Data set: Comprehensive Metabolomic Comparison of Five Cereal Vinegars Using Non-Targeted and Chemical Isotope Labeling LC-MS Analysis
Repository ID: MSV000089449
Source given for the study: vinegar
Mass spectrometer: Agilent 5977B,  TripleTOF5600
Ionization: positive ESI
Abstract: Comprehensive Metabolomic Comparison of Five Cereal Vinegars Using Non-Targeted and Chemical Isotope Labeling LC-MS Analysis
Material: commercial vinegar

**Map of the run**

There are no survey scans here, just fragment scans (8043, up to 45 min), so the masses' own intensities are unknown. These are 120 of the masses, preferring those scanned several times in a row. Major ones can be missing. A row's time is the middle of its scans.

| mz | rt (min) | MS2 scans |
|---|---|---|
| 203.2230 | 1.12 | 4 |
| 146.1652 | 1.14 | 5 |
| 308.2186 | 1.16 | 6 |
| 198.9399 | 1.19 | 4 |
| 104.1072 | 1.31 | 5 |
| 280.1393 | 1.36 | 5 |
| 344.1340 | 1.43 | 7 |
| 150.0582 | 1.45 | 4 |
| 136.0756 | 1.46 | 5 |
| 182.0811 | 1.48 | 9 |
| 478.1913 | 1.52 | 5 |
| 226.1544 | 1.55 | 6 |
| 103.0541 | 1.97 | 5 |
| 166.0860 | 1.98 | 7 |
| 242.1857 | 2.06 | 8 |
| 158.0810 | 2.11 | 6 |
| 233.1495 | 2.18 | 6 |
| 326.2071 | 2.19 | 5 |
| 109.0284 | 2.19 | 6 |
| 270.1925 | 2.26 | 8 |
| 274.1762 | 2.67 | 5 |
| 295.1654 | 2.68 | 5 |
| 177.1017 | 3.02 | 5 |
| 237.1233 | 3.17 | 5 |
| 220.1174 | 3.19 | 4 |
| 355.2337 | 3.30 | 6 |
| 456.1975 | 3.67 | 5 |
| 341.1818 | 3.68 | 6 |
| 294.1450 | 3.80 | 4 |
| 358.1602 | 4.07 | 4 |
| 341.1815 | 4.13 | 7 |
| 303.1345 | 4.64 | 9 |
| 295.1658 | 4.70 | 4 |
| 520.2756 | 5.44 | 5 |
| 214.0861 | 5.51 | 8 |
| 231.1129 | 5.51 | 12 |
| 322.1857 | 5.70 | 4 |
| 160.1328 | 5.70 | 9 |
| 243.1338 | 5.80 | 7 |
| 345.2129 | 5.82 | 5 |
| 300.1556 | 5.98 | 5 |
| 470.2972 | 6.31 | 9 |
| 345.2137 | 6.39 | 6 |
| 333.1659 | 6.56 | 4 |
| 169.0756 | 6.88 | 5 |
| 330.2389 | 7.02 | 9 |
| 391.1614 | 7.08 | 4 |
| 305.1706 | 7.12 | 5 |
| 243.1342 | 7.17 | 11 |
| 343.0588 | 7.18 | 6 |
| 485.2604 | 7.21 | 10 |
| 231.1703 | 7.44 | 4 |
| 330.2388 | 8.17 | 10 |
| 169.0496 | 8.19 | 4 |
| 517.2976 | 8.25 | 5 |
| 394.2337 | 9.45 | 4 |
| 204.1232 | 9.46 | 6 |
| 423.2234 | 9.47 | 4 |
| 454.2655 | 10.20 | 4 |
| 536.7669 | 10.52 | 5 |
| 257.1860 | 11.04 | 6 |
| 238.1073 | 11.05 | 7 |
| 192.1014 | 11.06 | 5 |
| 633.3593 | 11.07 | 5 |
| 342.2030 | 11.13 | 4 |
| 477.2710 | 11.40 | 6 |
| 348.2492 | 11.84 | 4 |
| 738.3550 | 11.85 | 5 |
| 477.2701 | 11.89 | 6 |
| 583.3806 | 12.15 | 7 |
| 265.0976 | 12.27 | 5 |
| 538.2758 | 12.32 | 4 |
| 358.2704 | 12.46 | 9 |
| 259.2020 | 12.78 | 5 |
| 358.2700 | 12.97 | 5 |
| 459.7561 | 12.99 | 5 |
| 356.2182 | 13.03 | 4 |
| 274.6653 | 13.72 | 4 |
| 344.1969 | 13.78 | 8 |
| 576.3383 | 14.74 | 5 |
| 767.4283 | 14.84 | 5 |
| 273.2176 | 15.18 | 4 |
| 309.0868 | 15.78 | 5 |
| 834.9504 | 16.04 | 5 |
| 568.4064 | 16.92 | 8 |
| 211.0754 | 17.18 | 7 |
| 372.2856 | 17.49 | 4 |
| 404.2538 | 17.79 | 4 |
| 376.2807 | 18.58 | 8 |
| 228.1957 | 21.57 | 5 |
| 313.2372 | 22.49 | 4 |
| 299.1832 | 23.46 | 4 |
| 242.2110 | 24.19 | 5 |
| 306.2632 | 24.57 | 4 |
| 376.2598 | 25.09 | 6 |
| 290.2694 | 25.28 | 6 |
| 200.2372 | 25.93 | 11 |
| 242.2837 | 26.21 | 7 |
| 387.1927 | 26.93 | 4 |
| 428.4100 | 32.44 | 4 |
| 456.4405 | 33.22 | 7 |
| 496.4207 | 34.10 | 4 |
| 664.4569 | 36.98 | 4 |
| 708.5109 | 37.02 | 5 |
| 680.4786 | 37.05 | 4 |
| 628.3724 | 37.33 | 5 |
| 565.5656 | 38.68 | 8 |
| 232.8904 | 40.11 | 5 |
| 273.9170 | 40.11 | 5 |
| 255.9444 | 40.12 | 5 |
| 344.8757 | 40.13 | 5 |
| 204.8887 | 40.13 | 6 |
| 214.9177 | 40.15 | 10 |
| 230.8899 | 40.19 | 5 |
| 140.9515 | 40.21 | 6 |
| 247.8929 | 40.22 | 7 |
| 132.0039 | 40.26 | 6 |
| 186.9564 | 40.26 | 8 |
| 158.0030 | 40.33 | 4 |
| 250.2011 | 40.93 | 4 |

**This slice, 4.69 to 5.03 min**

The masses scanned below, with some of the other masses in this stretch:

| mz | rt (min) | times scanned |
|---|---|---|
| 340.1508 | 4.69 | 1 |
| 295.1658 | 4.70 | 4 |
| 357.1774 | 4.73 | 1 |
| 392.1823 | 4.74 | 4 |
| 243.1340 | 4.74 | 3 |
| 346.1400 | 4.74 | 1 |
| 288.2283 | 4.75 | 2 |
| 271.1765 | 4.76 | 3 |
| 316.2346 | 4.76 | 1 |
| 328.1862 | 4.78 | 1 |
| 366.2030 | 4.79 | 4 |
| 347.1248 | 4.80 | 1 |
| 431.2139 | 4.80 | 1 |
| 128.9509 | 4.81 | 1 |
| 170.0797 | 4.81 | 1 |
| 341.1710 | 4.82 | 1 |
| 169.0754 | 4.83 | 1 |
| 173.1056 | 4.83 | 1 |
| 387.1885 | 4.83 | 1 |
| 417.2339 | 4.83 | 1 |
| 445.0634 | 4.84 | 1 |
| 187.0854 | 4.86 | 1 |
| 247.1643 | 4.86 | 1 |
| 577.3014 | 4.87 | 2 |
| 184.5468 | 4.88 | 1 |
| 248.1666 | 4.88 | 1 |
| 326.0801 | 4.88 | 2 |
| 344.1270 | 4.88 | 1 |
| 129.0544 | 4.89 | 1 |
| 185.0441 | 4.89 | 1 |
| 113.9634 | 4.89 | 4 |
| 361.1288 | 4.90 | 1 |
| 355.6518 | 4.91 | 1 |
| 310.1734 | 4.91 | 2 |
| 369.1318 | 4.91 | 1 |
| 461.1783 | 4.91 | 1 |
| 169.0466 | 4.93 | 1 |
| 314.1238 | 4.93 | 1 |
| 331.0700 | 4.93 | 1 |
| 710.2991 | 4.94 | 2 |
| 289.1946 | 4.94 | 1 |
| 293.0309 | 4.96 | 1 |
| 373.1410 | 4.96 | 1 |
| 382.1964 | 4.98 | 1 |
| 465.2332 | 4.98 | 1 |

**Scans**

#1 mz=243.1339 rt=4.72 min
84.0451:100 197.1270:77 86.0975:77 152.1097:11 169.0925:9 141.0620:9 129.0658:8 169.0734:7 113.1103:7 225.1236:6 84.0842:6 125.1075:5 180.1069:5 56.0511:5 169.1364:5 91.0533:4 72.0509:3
Best ion formula, uncertain: C11H19N2O4+. Another ion of the same compound would help confirm this. (p = 0.81).
Annotated peaks:
84.0451 = C4H6NO+
86.0975 = C5H12N+
125.1075 = C7H13N2+
129.0658 = C5H9N2O2+
225.1236 = C11H17N2O3+

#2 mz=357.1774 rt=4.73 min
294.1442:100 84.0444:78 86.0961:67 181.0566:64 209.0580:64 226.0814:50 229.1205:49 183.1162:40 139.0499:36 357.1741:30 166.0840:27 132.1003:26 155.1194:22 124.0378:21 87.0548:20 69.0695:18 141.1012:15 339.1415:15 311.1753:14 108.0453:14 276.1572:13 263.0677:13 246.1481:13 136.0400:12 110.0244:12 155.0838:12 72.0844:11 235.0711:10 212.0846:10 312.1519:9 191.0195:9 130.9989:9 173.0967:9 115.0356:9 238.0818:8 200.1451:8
C15H25N4O6+; most likely C15H24N4O6 as [M+H]+. No structure assigned. (p = 0.93).
Annotated peaks:
69.0695 = C5H9+
84.0444 = C4H6NO+
86.0961 = C5H12N+
87.0548 = C3H7N2O+
108.0453 = C6H6NO+
110.0244 = C5H4NO2+
136.0400 = C7H6NO2+
139.0499 = C6H7N2O2+
173.0967 = C12H13O+
209.0580 = C12H7N3O+•
226.0814 = C9H12N3O4+
229.1205 = C13H15N3O+•
238.0818 = C10H12N3O4+
246.1481 = C13H18N4O+•
294.1442 = C14H20N3O4+
339.1415 = C15H21N3O6+•
357.1741 = C15H25N4O6+ (precursor)

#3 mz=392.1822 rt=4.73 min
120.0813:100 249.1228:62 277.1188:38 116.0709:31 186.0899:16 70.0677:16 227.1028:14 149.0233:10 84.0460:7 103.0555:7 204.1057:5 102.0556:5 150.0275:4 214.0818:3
Likely Phe-Glu-Pro, NC(Cc1ccccc1)C(=O)NC(CCC(=O)O)C(=O)N1CCCC1C(=O)O or a close isomer (C19H25N3O6, [M+H]+). (p = 0.74). Likely class: Carboxylic acids and derivatives.
Annotated peaks:
102.0556 = C4H8NO2+
116.0709 = C5H10NO2+
120.0813 = C8H10N+
149.0233 = C8H5O3+
227.1028 = C10H15N2O4+
249.1228 = C13H17N2O3+
277.1188 = C14H17N2O4+

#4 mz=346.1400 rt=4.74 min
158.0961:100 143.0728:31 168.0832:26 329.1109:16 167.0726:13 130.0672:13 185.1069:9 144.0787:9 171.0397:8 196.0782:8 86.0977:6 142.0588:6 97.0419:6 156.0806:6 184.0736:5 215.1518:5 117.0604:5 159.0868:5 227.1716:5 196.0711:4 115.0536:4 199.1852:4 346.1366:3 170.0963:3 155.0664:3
C17H20N3O5+; most likely C17H19N3O5 as [M+H]+. No structure assigned. (p = 0.97).
Annotated peaks:
143.0728 = C10H9N+•
156.0806 = C11H10N+
158.0961 = C11H12N+
167.0726 = C12H9N+•
171.0397 = C6H7N2O4+
185.1069 = C12H13N2+
196.0711 = C8H10N3O3+
346.1366 = C17H20N3O5+ (precursor)
Candidates for C17H19N3O5 [M+H]+, with the chance of each:
CC1NC(C(=O)NC(CC(=O)O)C(=O)O)Cc2c1[nH]c1ccccc21 (in silico) 0.14
something else 0.86

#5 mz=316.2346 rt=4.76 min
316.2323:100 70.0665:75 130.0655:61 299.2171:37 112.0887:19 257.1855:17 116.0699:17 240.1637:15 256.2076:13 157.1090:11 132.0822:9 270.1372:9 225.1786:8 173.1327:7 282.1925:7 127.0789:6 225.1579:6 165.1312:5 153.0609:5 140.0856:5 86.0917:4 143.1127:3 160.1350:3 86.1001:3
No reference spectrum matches. No confident formula. By mass alone: 116.0699 C5H10NO2+.

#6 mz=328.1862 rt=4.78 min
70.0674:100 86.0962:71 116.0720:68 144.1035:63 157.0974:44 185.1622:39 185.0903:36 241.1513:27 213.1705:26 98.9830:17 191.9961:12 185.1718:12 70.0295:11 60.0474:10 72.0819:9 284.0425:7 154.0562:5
C15H26N3O5+; most likely C15H25N3O5 as [M+H]+. No structure assigned.

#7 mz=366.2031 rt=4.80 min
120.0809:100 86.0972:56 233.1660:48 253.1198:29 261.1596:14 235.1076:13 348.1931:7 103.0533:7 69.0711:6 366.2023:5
[M+H]+ of C18H27N3O5; a weak lead is Phe-Leu-Ser, CC(C)CC(NC(=O)C(N)Cc1ccccc1)C(=O)NC(CO)C(=O)O or something close to it. (p = 0.52).
Annotated peaks:
86.0972 = C5H12N+
120.0809 = C8H10N+
233.1660 = C14H21N2O+
235.1076 = C12H15N2O3+
253.1198 = C12H17N2O4+
261.1596 = C15H21N2O2+
348.1931 = C18H26N3O4+
366.2023 = C18H28N3O5+ (precursor)
Candidates for C18H27N3O5 [M+H]+, with the chance of each:
Phe-Ile-Ser, CCC(C)C(NC(=O)C(N)Cc1ccccc1)C(=O)NC(CO)C(=O)O 0.17
Phe-Leu-Ser, CC(C)CC(NC(=O)C(N)Cc1ccccc1)C(=O)NC(CO)C(=O)O 0.17
Leu-Phe-Ser, CC(C)CC(N)C(=O)NC(Cc1ccccc1)C(=O)NC(CO)C(=O)O 0.03
something else 0.63

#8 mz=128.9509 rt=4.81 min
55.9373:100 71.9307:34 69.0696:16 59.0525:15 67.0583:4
Likely inorganic or metal-containing ion. (p = 0.65)

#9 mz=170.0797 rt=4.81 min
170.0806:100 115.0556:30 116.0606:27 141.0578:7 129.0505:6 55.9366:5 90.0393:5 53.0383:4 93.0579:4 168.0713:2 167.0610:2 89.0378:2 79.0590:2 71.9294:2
The ion is C11H9N2+. The selected precursor is its M+1 isotope peak.

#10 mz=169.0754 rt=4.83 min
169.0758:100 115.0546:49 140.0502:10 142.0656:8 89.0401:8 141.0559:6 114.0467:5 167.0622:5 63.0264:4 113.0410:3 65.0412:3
Best ion formula, uncertain: C11H9N2+. The call may need more than this one scan. (p = 0.70).
Annotated peaks:
114.0467 = C9H6+•
115.0546 = C9H7+
140.0502 = C10H6N+
142.0656 = C10H8N+
169.0758 = C11H9N2+ (precursor)

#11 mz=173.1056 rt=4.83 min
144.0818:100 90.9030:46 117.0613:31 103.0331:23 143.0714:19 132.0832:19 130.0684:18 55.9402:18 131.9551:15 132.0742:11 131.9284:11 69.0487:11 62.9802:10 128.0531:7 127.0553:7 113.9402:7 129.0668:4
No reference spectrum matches. No confident formula. By mass alone: 143.0714 C7H11O3+.

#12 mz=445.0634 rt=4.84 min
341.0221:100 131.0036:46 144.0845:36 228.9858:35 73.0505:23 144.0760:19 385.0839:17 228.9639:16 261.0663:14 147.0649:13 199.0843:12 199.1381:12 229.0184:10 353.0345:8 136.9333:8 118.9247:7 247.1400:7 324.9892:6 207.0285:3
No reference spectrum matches. Tentative formulas, best first: C19H17N4O5S2+ 0.09.

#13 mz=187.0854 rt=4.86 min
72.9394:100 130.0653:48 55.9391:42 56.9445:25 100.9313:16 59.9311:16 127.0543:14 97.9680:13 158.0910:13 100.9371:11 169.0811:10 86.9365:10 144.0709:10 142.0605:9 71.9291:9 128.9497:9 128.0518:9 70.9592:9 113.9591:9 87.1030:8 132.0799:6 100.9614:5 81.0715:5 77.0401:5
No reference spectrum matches. No confident formula. By mass alone: 130.0653 C9H8N+, 127.0543 C10H7+.

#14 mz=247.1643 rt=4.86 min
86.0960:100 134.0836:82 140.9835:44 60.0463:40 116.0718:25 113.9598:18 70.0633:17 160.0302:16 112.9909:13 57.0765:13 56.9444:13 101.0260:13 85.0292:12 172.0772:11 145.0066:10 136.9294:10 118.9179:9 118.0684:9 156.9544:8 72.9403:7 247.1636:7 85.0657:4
C11H23N2O4+; most likely C11H22N2O4 as [M+H]+. No structure assigned.

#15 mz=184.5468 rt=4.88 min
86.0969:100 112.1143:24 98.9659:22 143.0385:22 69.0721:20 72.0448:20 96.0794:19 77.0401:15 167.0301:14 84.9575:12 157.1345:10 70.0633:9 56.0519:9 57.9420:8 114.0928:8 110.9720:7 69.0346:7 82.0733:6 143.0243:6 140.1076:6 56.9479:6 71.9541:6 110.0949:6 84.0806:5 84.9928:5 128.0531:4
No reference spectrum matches. No confident formula.

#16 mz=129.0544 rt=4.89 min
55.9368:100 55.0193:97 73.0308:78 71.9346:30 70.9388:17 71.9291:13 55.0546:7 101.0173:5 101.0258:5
Best ion formula, uncertain: C6H9O3+. Much of the strong signal is not assigned to this ion.

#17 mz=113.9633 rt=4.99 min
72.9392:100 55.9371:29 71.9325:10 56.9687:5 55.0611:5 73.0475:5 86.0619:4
Likely inorganic or metal-containing ion. (p = 0.80)

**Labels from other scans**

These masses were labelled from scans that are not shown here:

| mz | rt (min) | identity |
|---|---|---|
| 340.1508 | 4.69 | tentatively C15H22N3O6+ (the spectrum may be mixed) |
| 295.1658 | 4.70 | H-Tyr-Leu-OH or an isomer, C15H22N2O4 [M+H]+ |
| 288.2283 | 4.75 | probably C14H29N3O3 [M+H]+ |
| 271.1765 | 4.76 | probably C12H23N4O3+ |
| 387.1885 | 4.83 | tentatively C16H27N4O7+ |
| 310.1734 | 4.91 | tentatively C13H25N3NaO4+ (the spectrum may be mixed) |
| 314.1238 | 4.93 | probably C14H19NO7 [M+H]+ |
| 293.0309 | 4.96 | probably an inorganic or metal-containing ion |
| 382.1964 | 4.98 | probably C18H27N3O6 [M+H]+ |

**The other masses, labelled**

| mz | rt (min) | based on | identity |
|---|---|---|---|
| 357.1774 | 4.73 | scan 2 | probably C15H24N4O6 [M+H]+ |
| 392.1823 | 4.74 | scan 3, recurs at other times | likely Phe-Glu-Pro or an isomer, C19H25N3O6 [M+H]+ (perhaps background, or a peak's tail) |
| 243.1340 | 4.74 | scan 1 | tentatively C11H19N2O4+ |
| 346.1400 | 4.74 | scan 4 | probably C17H19N3O5 [M+H]+ |
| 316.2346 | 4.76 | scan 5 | no label |
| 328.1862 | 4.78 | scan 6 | probably C15H25N3O5 [M+H]+ |
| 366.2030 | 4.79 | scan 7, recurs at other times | tentatively Phe-Leu-Ser or an isomer, C18H27N3O5 [M+H]+ (perhaps background, or a peak's tail) |
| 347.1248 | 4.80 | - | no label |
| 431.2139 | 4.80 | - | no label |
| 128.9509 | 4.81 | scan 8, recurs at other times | probably an inorganic or metal-containing ion (perhaps background, or a peak's tail) |
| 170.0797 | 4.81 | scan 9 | perhaps an isotope peak of C11H9N2+ |
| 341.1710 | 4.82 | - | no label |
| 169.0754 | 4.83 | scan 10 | tentatively C11H9N2+ |
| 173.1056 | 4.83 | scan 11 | no label |
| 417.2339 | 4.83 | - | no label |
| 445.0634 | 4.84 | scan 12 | no label |
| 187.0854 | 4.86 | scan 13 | no label |
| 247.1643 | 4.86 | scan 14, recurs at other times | probably C11H22N2O4 [M+H]+ (perhaps background, or a peak's tail) |
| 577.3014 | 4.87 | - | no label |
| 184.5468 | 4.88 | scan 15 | no label |
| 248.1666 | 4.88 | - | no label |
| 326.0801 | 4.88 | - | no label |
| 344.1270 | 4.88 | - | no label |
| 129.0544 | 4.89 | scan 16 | tentatively C6H9O3+ (the spectrum may be mixed) |
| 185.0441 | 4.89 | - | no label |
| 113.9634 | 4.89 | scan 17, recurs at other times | probably an inorganic or metal-containing ion (perhaps background, or a peak's tail) |
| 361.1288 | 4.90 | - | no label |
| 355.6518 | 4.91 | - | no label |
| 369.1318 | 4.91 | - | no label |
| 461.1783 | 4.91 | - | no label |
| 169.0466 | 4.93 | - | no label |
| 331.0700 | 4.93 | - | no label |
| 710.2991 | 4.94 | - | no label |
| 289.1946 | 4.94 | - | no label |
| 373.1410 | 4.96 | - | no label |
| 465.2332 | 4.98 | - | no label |